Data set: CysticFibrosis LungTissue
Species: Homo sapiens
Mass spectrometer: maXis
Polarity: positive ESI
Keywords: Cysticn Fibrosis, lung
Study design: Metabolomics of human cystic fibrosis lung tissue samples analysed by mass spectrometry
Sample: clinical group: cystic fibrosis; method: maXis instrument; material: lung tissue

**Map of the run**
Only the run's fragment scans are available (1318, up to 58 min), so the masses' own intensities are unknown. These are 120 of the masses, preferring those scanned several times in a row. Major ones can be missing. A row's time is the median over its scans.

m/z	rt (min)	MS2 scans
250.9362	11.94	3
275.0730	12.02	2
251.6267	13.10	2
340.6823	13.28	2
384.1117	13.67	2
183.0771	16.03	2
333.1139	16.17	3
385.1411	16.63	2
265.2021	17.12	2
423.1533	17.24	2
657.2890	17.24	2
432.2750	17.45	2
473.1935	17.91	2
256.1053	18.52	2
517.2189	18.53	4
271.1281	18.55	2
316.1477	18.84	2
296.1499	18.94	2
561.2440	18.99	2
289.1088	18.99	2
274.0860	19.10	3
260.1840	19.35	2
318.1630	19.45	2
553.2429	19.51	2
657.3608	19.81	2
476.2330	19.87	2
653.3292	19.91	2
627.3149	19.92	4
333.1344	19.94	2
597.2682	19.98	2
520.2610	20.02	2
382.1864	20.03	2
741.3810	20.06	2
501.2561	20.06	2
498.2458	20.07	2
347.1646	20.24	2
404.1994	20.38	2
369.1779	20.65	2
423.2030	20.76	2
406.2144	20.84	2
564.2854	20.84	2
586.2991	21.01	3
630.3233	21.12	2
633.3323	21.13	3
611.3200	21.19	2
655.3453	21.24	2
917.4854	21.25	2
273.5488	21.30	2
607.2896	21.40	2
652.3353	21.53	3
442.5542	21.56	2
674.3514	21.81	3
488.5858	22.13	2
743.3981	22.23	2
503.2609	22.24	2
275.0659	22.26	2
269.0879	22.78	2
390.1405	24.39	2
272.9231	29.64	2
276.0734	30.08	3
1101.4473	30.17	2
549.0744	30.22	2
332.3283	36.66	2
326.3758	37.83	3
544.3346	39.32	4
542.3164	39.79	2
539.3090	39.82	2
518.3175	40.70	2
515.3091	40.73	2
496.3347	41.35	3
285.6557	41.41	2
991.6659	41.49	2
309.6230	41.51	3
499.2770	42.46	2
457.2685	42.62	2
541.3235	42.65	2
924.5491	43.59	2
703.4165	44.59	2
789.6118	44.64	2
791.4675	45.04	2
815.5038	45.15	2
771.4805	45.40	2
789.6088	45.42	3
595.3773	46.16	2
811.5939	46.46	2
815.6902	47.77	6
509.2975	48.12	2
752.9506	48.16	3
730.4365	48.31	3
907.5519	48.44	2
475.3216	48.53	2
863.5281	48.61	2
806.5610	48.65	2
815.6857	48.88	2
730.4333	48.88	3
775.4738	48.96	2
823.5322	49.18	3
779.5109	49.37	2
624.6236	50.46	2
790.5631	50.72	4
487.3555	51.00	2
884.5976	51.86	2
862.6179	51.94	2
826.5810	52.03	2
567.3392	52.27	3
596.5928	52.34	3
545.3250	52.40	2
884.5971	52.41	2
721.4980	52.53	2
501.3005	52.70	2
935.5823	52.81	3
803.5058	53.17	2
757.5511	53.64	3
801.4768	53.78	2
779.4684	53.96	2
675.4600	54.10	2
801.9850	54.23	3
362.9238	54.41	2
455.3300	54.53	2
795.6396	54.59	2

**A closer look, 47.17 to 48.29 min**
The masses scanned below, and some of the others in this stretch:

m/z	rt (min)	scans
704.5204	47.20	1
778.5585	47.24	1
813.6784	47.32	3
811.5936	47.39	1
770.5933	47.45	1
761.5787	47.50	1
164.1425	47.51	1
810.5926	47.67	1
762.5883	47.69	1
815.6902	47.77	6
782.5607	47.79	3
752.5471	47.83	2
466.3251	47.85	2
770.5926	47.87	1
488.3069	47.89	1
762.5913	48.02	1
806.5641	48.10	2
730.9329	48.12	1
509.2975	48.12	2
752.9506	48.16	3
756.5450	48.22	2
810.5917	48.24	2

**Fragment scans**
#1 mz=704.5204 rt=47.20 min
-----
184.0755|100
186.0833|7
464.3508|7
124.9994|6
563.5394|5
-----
Likely formula C38H74NO8P ([M+H]+, ion C38H75NO8P+). Class: Glycerophospholipids.
Fragment ions: 124.9994 C2H6O4P+; 464.3508 C24H51NO5P+; 563.5394 C37H71O3+

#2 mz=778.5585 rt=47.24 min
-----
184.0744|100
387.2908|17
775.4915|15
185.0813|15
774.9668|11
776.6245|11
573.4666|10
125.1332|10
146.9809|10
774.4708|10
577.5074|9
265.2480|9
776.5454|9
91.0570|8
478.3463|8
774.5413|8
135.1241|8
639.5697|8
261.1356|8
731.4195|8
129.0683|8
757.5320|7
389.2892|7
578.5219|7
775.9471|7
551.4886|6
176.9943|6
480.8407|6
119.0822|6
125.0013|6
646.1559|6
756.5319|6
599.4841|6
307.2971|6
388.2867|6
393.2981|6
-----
Ion formula probably C41H81NO10P+.
Fragment ions: 125.0013 C2H6O4P+; 125.1332 C9H17+; 129.0683 C10H9+; 176.9943 C5H6O5P+; 185.0813 C9H13O4+; 261.1356 C12H21O6+; 307.2971 C21H39O+; 387.2908 C25H39O3+; 388.2867 C24H38NO3+; 389.2892 C21H41O6+; 393.2981 C24H41O4+; 551.4886 C38H63O2+

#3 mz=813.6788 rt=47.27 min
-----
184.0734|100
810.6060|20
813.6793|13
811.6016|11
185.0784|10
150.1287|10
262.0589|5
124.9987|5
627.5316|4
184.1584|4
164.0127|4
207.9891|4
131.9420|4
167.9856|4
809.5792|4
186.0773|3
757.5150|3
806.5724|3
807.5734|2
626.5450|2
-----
Likely formula C47H93N2O6P ([M+H]+, ion C47H94N2O6P+). Class: Sphingolipids.
Fragment ions: 150.1287 C10H16N+; 184.0734 C5H15NO4P+; 813.6793 precursor

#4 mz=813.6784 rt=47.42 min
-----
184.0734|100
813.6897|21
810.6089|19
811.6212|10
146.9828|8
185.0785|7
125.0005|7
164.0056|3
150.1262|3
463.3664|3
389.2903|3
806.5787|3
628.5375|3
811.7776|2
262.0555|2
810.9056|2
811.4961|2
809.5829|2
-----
Likely formula C47H93N2O6P ([M+H]+, ion C47H94N2O6P+). Class: Sphingolipids.
Fragment ions: 125.0005 C2H6O4P+; 146.9828 C4H4O4P+; 184.0734 C5H15NO4P+; 813.6897 precursor

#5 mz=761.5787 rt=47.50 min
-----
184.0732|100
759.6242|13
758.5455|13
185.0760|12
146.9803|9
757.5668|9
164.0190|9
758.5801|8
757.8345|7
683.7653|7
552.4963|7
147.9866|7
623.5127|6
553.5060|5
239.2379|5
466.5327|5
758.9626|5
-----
Ion formula probably C41H82N2O8P+.
Fragment ions: 184.0732 C5H15NO4P+; 239.2379 C16H31O+; 466.5327 C32H68N+

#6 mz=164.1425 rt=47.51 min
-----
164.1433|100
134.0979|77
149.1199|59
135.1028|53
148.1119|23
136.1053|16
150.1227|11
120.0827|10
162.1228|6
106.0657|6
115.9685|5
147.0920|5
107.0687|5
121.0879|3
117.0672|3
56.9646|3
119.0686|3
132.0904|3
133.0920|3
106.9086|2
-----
Likely formula C11H17N ([M+H]+, ion C11H18N+).
Fragment ions: 106.0657 C7H8N+; 120.0827 C8H10N+; 134.0979 C9H12N+; 148.1119 C10H14N+; 164.1433 precursor

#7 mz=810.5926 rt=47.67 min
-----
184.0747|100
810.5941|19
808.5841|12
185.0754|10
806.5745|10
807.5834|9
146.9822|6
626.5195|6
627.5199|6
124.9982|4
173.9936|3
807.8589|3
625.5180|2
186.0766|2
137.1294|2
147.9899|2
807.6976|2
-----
Likely formula C46H84NO8P ([M+H]+, ion C46H85NO8P+). Class: Glycerophospholipids.
Fragment ions: 124.9982 C2H6O4P+; 810.5941 precursor

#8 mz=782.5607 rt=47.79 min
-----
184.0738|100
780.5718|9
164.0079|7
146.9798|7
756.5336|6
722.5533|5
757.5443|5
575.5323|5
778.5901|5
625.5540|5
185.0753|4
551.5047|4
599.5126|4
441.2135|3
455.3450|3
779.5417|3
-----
Ion formula probably C42H82NNaO8P+. Class: Glycerophospholipids.
Fragment ions: 164.0079 C2H8NNaO4P+; 625.5540 C40H74NaO3+

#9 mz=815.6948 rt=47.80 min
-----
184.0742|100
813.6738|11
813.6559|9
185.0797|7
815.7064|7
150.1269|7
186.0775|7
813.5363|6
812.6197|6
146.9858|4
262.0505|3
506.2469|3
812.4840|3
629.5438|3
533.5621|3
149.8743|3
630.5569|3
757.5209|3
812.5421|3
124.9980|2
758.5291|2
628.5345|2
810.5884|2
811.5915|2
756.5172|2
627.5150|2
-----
Likely formula C47H95N2O6P ([M+H]+, ion C47H96N2O6P+).
Fragment ions: 146.9858 C4H4O4P+; 150.1269 C10H16N+; 815.7064 precursor

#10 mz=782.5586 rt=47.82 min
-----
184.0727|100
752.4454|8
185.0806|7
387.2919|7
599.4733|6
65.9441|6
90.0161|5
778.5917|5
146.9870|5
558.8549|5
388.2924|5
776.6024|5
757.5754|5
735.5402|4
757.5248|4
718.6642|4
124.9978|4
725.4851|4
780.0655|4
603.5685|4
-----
Ion formula probably C42H82NNaO8P+. This scan alone may not settle the call.
Fragment ions: 388.2924 C19H44NNaO3P+

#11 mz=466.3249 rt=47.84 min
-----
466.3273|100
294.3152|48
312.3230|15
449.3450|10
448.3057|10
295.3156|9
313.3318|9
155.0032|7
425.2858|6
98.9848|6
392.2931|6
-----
Likely formula C23H48NO6P ([M+H]+, ion C23H49NO6P+). Class: Glycerophospholipids. This scan alone may not settle the call.
Fragment ions: 98.9848 H4O4P+; 294.3152 C20H40N+; 312.3230 C20H42NO+; 392.2931 C20H43NO4P+; 466.3273 precursor
Structure candidates for C23H48NO6P [M+H]+, most likely first: 0.08 CCCCCCCCC=CCCCCCCCCNCCOP(=O)(O)OCC(O)CO (in silico); 0.92 other

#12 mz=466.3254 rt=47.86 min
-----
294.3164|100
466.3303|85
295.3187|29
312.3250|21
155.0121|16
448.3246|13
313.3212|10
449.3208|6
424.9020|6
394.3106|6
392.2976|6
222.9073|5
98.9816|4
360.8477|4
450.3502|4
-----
Likely formula C23H48NO6P ([M+H]+, ion C23H49NO6P+). Class: Glycerophospholipids.
Fragment ions: 294.3164 C20H40N+; 312.3250 C20H42NO+; 394.3106 C20H45NO4P+; 466.3303 precursor
Structure candidates for C23H48NO6P [M+H]+, most likely first: 0.09 CCCCCCCCC=CCCCCCCCCNCCOP(=O)(O)OCC(O)CO (in silico); 0.91 other

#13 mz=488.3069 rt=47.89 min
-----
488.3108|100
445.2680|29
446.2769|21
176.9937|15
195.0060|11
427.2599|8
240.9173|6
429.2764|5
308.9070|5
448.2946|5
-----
Appears at about the same time as scan 11, and the two masses fit one molecule, C23H48NO6P, as [M+H]+ there and [M+Na]+ here. A weak lead: LPE O-18:1, C23H48NO6P, [M+Na]+.
Fragment ions: 427.2599 C21H41NaO5P+; 445.2680 C21H43NaO6P+; 488.3108 precursor

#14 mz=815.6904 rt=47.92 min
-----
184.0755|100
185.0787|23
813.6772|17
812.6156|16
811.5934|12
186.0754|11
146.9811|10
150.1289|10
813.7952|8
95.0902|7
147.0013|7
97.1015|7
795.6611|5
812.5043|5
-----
Ion formula probably C47H96N2O6P+. This scan alone may not settle the call.
Fragment ions: 97.1015 C7H13+; 150.1289 C10H16N+

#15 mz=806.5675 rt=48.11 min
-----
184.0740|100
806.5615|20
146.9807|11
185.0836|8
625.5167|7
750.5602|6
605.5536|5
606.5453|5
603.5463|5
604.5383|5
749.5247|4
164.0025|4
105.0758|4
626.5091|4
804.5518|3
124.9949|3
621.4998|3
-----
A weak lead: PC 38:6, C46H80NO8P, [M+H]+. This scan alone may not settle the call.
Fragment ions: 604.5383 C35H75NO4P+; 605.5536 C39H73O4+; 806.5615 precursor

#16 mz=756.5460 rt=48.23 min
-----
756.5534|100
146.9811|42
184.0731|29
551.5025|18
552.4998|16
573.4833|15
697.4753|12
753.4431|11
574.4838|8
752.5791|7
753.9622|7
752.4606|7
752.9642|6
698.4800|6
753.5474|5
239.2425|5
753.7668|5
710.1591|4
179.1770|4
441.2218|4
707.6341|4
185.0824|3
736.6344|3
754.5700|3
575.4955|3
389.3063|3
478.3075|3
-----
Ion formula probably C40H80NNaO8P+. Class: Glycerophospholipids.
Fragment ions: 146.9811 C2H5NaO4P+; 185.0824 C9H13O4+; 574.4838 C34H65NNaO4+; 697.4753 C37H71NaO8P+; 756.5534 precursor

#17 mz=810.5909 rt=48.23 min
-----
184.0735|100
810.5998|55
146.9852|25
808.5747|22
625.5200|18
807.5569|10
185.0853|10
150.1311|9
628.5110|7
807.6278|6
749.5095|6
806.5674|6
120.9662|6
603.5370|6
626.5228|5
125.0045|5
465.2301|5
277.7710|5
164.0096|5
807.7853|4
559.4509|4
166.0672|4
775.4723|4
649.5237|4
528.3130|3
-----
Ion formula probably C44H86NNaO8P+. Another ion of the same compound would help confirm this.
Fragment ions: 146.9852 C4H4O4P+; 166.0672 C12H8N+; 810.5998 precursor

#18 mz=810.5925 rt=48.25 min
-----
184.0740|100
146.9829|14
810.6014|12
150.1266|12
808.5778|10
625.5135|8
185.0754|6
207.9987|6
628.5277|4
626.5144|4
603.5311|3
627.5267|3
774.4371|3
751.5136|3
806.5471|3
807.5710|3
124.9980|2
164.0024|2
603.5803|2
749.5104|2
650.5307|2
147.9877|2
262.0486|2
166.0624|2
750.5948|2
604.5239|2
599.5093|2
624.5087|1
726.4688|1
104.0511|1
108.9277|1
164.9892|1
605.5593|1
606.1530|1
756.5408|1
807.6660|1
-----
A weak lead: PC 38:4, C46H84NO8P, [M+H]+. This scan alone may not settle the call.
Fragment ions: 146.9829 C4H4O4P+; 150.1266 C10H16N+; 207.9987 C5H7NO6P+; 810.6014 precursor

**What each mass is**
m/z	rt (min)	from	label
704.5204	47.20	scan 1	probably C38H74NO8P [M+H]+
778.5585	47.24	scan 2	tentatively C41H81NO10P+
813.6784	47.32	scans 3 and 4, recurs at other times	probably C47H93N2O6P [M+H]+ (perhaps background, or a peak's tail)
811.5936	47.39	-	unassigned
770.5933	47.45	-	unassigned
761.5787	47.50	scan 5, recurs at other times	tentatively C41H82N2O8P+ (perhaps background, or a peak's tail)
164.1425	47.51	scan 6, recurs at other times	probably C11H17N [M+H]+ (perhaps background, or a peak's tail)
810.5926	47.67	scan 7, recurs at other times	probably C46H84NO8P [M+H]+ (perhaps background, or a peak's tail)
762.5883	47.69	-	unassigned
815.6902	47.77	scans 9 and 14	probably C47H95N2O6P [M+H]+
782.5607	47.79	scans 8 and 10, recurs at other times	tentatively C42H82NNaO8P+ (perhaps background, or a peak's tail)
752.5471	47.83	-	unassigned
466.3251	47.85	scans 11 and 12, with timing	probably [M+H]+ of the molecule that gives 488.3069 (tentatively LPE O-18:1)
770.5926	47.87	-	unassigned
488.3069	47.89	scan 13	tentatively LPE O-18:1, C23H48NO6P [M+Na]+
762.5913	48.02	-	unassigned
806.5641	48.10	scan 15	tentatively PC 38:6, C46H80NO8P [M+H]+
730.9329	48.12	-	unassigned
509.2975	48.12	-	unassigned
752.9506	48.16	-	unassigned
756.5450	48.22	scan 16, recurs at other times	tentatively C40H80NNaO8P+ (perhaps background, or a peak's tail)
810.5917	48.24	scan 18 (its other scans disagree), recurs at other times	tentatively PC 38:4, C46H84NO8P [M+H]+ (perhaps background, or a peak's tail)

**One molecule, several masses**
- At 47.89 min, 2 masses probably come from one molecule, tentatively LPE O-18:1 (C23H48NO6P): 488.3069 [M+Na]+ and 466.3251 [M+H]+.